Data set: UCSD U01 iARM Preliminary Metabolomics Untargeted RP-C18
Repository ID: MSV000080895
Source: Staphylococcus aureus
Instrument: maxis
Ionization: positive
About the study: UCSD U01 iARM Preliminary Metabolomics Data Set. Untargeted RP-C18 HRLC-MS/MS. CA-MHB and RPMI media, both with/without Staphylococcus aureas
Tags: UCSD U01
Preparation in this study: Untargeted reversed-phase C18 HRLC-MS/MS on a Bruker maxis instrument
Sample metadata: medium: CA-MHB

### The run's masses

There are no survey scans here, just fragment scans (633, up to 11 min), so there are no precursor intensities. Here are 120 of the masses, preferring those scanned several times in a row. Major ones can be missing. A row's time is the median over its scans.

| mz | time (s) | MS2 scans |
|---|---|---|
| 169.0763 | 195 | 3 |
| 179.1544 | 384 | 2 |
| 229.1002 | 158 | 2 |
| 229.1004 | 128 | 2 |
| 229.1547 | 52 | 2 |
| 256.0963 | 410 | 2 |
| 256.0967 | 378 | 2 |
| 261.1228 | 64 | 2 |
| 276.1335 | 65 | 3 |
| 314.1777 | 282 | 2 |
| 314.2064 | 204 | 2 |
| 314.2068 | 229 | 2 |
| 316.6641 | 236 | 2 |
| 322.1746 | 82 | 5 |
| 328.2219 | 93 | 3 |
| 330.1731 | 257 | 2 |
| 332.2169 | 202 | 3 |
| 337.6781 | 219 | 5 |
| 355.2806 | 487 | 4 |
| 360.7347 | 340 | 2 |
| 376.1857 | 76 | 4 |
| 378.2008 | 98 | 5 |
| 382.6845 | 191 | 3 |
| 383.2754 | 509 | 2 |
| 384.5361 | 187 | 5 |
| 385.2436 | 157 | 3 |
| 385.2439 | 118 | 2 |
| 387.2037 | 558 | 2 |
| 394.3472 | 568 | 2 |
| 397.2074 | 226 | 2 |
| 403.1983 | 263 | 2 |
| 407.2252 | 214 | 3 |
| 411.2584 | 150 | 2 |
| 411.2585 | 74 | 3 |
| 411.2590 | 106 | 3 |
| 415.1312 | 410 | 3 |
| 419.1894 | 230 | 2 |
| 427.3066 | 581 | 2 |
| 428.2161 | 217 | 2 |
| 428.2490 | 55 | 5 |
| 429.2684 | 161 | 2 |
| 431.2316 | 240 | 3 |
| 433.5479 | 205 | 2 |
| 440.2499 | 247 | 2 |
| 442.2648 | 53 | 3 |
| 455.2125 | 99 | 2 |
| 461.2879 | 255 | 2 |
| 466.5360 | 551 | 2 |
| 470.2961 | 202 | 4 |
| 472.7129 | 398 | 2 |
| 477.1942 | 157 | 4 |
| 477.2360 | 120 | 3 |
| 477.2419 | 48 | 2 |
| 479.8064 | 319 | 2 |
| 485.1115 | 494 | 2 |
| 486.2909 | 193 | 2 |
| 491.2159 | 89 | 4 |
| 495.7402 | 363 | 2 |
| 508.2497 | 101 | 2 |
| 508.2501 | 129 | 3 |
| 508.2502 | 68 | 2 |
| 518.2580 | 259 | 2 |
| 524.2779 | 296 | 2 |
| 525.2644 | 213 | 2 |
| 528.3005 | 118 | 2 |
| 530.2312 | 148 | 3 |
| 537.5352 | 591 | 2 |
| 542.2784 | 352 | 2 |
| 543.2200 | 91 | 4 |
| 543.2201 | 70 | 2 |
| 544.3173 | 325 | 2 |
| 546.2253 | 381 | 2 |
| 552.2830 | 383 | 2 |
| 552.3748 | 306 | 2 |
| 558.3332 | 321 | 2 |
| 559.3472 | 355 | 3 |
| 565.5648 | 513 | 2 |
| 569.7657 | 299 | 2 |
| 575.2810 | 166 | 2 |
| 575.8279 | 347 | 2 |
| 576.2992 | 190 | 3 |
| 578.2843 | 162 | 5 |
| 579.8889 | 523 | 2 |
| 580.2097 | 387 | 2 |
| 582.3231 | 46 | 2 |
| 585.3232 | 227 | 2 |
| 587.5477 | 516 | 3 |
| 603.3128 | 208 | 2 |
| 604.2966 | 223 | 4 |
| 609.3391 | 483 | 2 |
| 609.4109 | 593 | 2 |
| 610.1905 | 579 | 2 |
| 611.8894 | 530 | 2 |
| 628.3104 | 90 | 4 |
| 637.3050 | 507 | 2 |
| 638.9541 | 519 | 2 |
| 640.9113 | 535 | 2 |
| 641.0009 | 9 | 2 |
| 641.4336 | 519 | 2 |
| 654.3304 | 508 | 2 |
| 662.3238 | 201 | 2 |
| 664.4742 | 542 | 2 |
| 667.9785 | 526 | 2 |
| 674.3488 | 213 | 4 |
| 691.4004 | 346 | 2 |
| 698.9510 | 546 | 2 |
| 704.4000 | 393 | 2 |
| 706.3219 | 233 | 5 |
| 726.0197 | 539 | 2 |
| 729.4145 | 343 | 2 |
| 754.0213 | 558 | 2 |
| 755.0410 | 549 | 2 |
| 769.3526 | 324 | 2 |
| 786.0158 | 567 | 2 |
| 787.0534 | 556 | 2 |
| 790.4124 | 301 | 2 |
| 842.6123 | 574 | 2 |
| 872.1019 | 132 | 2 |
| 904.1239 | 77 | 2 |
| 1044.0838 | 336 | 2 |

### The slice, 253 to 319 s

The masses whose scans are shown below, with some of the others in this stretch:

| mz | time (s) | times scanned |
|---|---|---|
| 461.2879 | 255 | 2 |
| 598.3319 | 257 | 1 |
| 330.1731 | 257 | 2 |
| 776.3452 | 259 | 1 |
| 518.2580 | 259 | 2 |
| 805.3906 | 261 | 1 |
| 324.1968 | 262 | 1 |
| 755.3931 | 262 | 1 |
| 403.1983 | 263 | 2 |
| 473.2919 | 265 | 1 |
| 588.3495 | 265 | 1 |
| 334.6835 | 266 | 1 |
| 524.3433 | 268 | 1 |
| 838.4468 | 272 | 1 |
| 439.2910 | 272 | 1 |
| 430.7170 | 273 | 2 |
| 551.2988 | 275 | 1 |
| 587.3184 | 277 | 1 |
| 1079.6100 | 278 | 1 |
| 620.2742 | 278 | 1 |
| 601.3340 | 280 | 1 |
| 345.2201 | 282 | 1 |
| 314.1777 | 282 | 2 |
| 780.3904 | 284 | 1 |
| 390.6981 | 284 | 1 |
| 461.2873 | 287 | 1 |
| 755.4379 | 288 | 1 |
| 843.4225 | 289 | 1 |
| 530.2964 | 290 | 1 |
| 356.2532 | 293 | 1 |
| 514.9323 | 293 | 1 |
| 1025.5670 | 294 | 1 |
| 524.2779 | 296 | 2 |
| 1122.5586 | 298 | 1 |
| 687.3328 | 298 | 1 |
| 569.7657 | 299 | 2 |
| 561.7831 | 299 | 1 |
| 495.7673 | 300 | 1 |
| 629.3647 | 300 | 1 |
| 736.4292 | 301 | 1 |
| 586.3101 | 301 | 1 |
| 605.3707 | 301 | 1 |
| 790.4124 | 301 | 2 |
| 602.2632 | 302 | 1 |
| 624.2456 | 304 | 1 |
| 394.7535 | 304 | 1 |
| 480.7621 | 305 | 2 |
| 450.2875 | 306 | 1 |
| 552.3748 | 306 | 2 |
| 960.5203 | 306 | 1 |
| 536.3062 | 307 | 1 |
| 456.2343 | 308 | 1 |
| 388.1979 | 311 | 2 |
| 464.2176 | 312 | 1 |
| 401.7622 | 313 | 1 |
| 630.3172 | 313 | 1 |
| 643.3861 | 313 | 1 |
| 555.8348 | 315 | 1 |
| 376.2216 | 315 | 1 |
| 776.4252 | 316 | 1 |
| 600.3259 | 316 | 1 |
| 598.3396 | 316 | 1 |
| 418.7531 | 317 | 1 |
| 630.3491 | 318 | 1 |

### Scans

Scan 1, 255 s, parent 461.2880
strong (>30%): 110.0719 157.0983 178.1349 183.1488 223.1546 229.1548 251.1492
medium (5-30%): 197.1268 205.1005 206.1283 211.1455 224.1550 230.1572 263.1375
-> No formula scored well. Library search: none.

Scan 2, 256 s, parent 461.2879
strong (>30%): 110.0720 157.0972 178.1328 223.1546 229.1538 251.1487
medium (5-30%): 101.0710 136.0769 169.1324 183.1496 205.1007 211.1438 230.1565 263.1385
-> Ion formula probably C23H37N6O4+.
Peak assignments: 263.1385: C14H19N2O3+ | 229.1538: C11H21N2O3+ | 211.1438: C11H19N2O2+ | 205.1007: C16H13+ | 183.1496: C10H19N2O+ | 178.1328: C10H16N3+ | 157.0972: C7H13N2O2+ | 136.0769: C8H10NO+ | 110.0720: C5H8N3+ | 101.0710: C4H9N2O+

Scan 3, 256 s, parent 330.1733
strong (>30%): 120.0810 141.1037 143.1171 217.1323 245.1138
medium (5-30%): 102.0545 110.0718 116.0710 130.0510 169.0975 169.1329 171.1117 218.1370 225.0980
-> Fragments with one fitting formula: 116.0710 C5H10NO2+, 102.0545 C4H8NO2+. No formula scored well. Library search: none.

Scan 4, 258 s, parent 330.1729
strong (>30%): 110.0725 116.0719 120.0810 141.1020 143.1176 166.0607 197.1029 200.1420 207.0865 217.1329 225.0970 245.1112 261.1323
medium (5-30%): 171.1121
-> Fragments with one fitting formula: 116.0719 C5H10NO2+. No formula scored well. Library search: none.

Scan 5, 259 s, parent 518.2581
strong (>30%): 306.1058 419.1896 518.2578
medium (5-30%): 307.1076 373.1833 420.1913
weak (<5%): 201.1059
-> Likely formula C23H37N5O7 ([M+Na]+, ion C23H37N5NaO7+).

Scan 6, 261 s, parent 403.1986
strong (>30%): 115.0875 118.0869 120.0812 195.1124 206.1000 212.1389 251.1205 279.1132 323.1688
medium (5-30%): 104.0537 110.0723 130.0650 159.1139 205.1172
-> Fragments with one fitting formula: 118.0869 C5H12NO2+, 115.0875 C5H11N2O+. Candidate ion formulas, none certain: C20H27N4O5+ 0.19. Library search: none.

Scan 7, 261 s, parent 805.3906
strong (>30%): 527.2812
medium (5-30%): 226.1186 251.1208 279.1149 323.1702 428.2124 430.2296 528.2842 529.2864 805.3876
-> Likely formula C37H56N8O10S ([M+H]+, ion C37H57N8O10S+).
Peak assignments: 805.3876: C37H57N8O10S+ (precursor) | 226.1186: C10H16N3O3+
Ranked candidates for C37H56N8O10S [M+H]+: CSCCC(N)C(=O)NC(Cc1ccccc1)C(=O)N1CCCC1C(=O)N1CCCC1C(=O)NC(CCC(N)=O)C(=O)NC(CO)C(=O)NC(C(=O)O)C(C)C (in silico): 21% | none of these: 79%

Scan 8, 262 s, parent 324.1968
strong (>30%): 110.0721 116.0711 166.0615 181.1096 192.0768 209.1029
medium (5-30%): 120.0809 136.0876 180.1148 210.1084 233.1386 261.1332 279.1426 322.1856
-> Precursor loses C2H7N to 279.1426. Fragments with one fitting formula: 116.0711 C5H10NO2+. No formula scored well. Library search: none.

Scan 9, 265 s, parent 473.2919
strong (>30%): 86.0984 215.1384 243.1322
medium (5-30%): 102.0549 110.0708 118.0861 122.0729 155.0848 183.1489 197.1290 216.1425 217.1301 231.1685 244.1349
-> Likely formula C22H40N4O7 ([M+H]+, ion C22H41N4O7+). This scan alone may not settle the call.
Peak assignments: 231.1685: C11H23N2O3+ | 217.1301: C8H17N4O3+ | 215.1384: C10H19N2O3+ | 197.1290: C10H17N2O2+ | 183.1489: C10H19N2O+ | 155.0848: C12H11+ | 118.0861: C5H12NO2+ | 110.0708: C5H8N3+ | 102.0549: C4H8NO2+ | 86.0984: C5H12N+

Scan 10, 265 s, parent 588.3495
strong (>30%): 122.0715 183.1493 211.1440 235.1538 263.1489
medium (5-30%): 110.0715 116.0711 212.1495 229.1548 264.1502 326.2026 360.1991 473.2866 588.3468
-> Ion formula probably C29H46N7O6+. This scan alone may not settle the call.
Peak assignments: 588.3468: C29H46N7O6+ (precursor) | 360.1991: C13H26N7O5+ | 326.2026: C11H28N5O6+ | 229.1548: C11H21N2O3+ | 211.1440: C11H19N2O2+ | 183.1493: C10H19N2O+ | 122.0715: C6H8N3+ | 116.0711: C5H10NO2+ | 110.0715: C5H8N3+

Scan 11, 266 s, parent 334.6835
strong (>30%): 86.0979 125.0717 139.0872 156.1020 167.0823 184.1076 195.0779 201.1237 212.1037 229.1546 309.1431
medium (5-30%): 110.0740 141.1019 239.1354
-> Fragments with one fitting formula: 86.0979 C5H12N+. No formula scored well. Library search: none.

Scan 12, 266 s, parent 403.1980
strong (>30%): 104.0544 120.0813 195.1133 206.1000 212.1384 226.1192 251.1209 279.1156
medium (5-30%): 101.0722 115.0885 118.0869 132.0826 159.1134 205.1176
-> Fragments with one fitting formula: 118.0869 C5H12NO2+, 115.0885 C5H11N2O+, 101.0722 C4H9N2O+. Candidate ion formulas, none certain: C20H27N4O5+ 0.18. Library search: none.

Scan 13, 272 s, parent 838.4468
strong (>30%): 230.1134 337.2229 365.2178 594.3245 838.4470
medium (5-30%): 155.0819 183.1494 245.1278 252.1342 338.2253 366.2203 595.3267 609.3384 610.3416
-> Tentatively CCC(C)C(NC(=O)C1CCCN1C(=O)CNC(=O)C1CCCN1C(=O)C(Cc1ccccc1)NC(=O)C1CCCN1)C(=O)N1CCCC1C(=O)NC(CC(N)=O)C(=O)O or a related isomer (C41H59N9O10, [M+H]+). Class: Peptidomimetics.
Peak assignments: 838.4470: C41H60N9O10+ (precursor) | 183.1494: C10H19N2O+ | 155.0819: C7H11N2O2+

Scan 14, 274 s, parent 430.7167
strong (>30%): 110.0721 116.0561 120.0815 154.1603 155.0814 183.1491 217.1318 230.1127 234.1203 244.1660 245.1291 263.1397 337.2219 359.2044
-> Fragments with one fitting formula: 154.1603 C10H20N+. No formula scored well. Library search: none.

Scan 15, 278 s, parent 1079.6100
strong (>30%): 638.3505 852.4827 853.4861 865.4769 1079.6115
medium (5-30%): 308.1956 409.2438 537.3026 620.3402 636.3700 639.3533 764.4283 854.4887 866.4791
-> Likely formula C49H82N12O15 ([M+H]+, ion C49H83N12O15+). Class: Polypeptides. This scan alone may not settle the call.
Ranked candidates for C49H82N12O15 [M+H]+: CCC(C)C(NC(=O)C(N)CC(N)=O)C(=O)N1CCCC1C(=O)N1CCCC1C(=O)NC(CC(C)C)C(=O)NC(C(=O)NC(CCC(N)=O)C(=O)NC(C(=O)N1CCCC1C(=O)NC(C(=O)O)C(C)C)C(C)O)C(C)O: 28% | none of these: 72%

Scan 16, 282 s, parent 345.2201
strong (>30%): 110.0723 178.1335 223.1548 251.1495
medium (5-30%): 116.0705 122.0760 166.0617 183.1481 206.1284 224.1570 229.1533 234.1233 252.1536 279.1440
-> Reads as magnesium adduct ion (MgC13H34N2O5Na+).

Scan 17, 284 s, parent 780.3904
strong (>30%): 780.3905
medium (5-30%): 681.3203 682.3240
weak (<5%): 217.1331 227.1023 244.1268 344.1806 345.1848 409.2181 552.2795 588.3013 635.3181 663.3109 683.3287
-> Likely formula C37H55N7O10 ([M+Na]+, ion C37H55N7NaO10+).

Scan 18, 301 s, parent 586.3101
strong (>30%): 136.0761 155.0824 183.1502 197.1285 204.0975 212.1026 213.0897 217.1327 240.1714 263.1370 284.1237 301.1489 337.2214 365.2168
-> Ion formula probably C26H44N5O10+. This spectrum alone may not be enough to confirm it.
Peak assignments: 240.1714: C12H22N3O2+ | 212.1026: C9H14N3O3+ | 204.0975: C7H14N3O4+ | 197.1285: C10H17N2O2+ | 183.1502: C10H19N2O+ | 155.0824: C7H11N2O2+ | 136.0761: C8H10NO+

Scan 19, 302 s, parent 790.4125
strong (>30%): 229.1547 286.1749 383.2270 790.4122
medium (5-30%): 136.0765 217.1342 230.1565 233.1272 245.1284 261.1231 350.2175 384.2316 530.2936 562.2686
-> Tentatively CCC(C)C(NC(=O)C1CCCN1C(=O)CNC(=O)C1CCCN1C(=O)C(Cc1ccccc1)NC(=O)C1CCCN1C(=O)C(N)Cc1ccc(O)cc1)C(=O)O or a related isomer (C41H55N7O9, [M+H]+).
Peak assignments: 790.4122: C41H56N7O9+ (precursor) | 245.1284: C14H17N2O2+ | 229.1547: C11H21N2O3+ | 217.1342: C13H17N2O+ | 136.0765: C8H10NO+

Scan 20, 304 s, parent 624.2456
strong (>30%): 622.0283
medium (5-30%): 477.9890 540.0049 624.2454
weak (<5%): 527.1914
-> The ion is C29H39N5NaO7S+. Another ion of the same compound would help confirm this. Much of the strong signal is not assigned to this ion.

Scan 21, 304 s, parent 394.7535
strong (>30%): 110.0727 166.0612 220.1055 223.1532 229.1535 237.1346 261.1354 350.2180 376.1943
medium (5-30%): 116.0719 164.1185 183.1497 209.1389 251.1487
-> Fragments with one fitting formula: 116.0719 C5H10NO2+. No formula scored well. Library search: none.

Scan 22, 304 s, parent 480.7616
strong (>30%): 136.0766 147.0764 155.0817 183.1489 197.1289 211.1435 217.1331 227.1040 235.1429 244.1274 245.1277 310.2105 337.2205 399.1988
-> No formula scored well. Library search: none.

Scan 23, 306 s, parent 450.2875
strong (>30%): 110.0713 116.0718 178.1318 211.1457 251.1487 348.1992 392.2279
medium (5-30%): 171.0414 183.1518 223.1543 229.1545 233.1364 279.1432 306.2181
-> Fragments with one fitting formula: 116.0718 C5H10NO2+. No formula scored well. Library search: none.

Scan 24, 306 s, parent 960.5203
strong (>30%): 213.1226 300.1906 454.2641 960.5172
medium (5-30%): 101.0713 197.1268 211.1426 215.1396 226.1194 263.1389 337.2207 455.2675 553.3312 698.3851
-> Likely formula C49H69N9O11 ([M+H]+, ion C49H70N9O11+). This scan alone may not settle the call.
Peak assignments: 960.5172: C49H70N9O11+ (precursor) | 226.1194: C10H16N3O3+ | 215.1396: C10H19N2O3+ | 101.0713: C4H9N2O+

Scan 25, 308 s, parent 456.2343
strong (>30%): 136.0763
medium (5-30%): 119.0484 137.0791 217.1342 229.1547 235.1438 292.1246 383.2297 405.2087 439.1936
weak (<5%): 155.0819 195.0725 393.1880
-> Candidate ion formulas, none certain: C21H34N3O8+ 0.09. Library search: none.

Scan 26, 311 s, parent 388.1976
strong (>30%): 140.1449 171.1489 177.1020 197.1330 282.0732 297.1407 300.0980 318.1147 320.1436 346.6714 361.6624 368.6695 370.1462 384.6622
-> Fragments with one fitting formula: 140.1449 C9H18N+. No formula scored well. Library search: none.

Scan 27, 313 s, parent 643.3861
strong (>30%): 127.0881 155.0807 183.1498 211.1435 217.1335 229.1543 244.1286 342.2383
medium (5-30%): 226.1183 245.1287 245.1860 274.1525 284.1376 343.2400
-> Likely formula C33H50N6O7 ([M+H]+, ion C33H51N6O7+). Class: Polypeptides.
Peak assignments: 274.1525: C10H20N5O4+ | 245.1860: C12H25N2O3+ | 245.1287: C14H17N2O2+ | 229.1543: C11H21N2O3+ | 226.1183: C10H16N3O3+ | 217.1335: C13H17N2O+ | 183.1498: C10H19N2O+ | 127.0881: C6H11N2O+
Ranked candidates for C33H50N6O7 [M+H]+: CCC(C)C(NC(=O)C(NC(=O)C1CCCN1C(=O)C(Cc1ccccc1)NC(=O)C1CCCN1C(=O)CN)C(C)CC)C(=O)O: 9% | CCC(C)C(NC(=O)C1CCCN1C(=O)C(Cc1ccccc1)NC(=O)C1CCCN1C(=O)CN)C(=O)NC(CC(C)C)C(=O)O: 3% | none of these: 88%

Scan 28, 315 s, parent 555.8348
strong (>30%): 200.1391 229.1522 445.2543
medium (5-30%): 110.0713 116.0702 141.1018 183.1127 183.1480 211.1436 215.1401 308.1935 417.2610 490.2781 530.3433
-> Fragments with one fitting formula: 116.0702 C5H10NO2+. No formula scored well. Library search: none.

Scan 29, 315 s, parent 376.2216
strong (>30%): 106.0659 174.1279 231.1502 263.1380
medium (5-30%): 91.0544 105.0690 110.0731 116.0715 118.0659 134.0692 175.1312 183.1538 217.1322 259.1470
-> Ion formula probably C20H30N3O4+. This scan alone may not settle the call.
Peak assignments: 263.1380: C14H19N2O3+ | 259.1470: C15H19N2O2+ | 231.1502: C14H19N2O+ | 174.1279: C12H16N+ | 118.0659: C8H8N+ | 116.0715: C5H10NO2+ | 106.0659: C7H8N+ | 105.0690: C8H9+ | 91.0544: C7H7+

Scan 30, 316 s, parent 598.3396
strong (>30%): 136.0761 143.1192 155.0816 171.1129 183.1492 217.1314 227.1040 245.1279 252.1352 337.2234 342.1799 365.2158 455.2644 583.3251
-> No formula scored well. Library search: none.

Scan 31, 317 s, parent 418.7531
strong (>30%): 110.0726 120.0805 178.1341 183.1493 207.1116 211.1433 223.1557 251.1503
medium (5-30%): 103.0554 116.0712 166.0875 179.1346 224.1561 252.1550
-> Fragments with one fitting formula: 116.0712 C5H10NO2+. No formula scored well. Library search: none.

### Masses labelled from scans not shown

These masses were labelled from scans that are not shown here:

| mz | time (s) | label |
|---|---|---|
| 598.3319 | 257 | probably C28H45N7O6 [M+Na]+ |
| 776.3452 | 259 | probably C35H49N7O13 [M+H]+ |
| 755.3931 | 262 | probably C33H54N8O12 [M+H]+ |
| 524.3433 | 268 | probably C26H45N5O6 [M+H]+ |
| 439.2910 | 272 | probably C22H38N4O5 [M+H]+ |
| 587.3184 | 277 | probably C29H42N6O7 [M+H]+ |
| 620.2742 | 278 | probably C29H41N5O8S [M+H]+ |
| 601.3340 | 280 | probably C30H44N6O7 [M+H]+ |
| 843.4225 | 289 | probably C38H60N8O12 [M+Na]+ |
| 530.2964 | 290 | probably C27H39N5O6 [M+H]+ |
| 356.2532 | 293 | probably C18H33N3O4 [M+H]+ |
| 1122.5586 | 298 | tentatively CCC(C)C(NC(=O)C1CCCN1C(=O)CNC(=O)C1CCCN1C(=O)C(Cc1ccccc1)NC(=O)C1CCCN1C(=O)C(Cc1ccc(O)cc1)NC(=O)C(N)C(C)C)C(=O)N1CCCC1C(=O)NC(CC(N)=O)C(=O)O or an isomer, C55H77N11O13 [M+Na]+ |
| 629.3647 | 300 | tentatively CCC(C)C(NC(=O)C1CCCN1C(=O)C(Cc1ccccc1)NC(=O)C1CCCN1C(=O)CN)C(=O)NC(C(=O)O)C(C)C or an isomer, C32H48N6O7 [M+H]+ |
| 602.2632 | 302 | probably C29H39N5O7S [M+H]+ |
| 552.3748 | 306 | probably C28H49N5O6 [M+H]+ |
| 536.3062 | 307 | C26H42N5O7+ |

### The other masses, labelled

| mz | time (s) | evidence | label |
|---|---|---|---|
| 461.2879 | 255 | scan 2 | tentatively C23H37N6O4+ |
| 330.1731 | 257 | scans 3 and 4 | no label |
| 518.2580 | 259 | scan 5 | probably C23H37N5O7 [M+Na]+ |
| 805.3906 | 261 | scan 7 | probably C37H56N8O10S [M+H]+ |
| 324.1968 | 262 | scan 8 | no label |
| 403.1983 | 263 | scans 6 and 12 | no label |
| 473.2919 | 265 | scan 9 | probably C22H40N4O7 [M+H]+ |
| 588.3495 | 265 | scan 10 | tentatively C29H46N7O6+ |
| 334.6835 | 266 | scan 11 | no label |
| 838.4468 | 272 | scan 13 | tentatively CCC(C)C(NC(=O)C1CCCN1C(=O)CNC(=O)C1CCCN1C(=O)C(Cc1ccccc1)NC(=O)C1CCCN1)C(=O)N1CCCC1C(=O)NC(CC(N)=O)C(=O)O or an isomer, C41H59N9O10 [M+H]+ |
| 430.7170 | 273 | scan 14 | no label |
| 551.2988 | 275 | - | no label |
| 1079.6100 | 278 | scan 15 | probably C49H82N12O15 [M+H]+ |
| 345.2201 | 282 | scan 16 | probably a magnesium adduct ion |
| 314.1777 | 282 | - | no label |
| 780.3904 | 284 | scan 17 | probably C37H55N7O10 [M+Na]+ |
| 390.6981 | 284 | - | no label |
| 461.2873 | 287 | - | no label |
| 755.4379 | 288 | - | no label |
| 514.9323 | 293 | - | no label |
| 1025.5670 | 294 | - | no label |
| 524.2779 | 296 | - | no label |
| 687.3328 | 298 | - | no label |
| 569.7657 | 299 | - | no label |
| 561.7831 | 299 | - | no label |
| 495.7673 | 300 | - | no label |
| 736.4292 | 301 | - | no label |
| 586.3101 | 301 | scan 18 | tentatively C26H44N5O10+ |
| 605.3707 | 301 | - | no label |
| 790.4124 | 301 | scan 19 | tentatively CCC(C)C(NC(=O)C1CCCN1C(=O)CNC(=O)C1CCCN1C(=O)C(Cc1ccccc1)NC(=O)C1CCCN1C(=O)C(N)Cc1ccc(O)cc1)C(=O)O or an isomer, C41H55N7O9 [M+H]+ |
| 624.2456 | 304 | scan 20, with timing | probably [M+Na]+ of the molecule that gives 602.2632 (C29H39N5O7S) |
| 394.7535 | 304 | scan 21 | no label |
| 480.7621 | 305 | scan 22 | no label |
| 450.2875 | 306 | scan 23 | no label |
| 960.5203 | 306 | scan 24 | probably C49H69N9O11 [M+H]+ |
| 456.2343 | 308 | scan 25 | no label |
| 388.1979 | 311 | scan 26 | no label |
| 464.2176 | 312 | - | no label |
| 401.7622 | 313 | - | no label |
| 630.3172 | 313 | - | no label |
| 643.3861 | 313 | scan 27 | probably C33H50N6O7 [M+H]+ |
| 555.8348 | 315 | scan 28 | no label |
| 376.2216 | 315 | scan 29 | tentatively C20H30N3O4+ |
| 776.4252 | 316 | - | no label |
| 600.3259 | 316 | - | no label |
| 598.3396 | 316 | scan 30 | no label |
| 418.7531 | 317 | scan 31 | no label |
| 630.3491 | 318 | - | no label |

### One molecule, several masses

- At 302 s, 2 masses probably come from one molecule, C29H39N5O7S: 602.2632 [M+H]+ and 624.2456 [M+Na]+.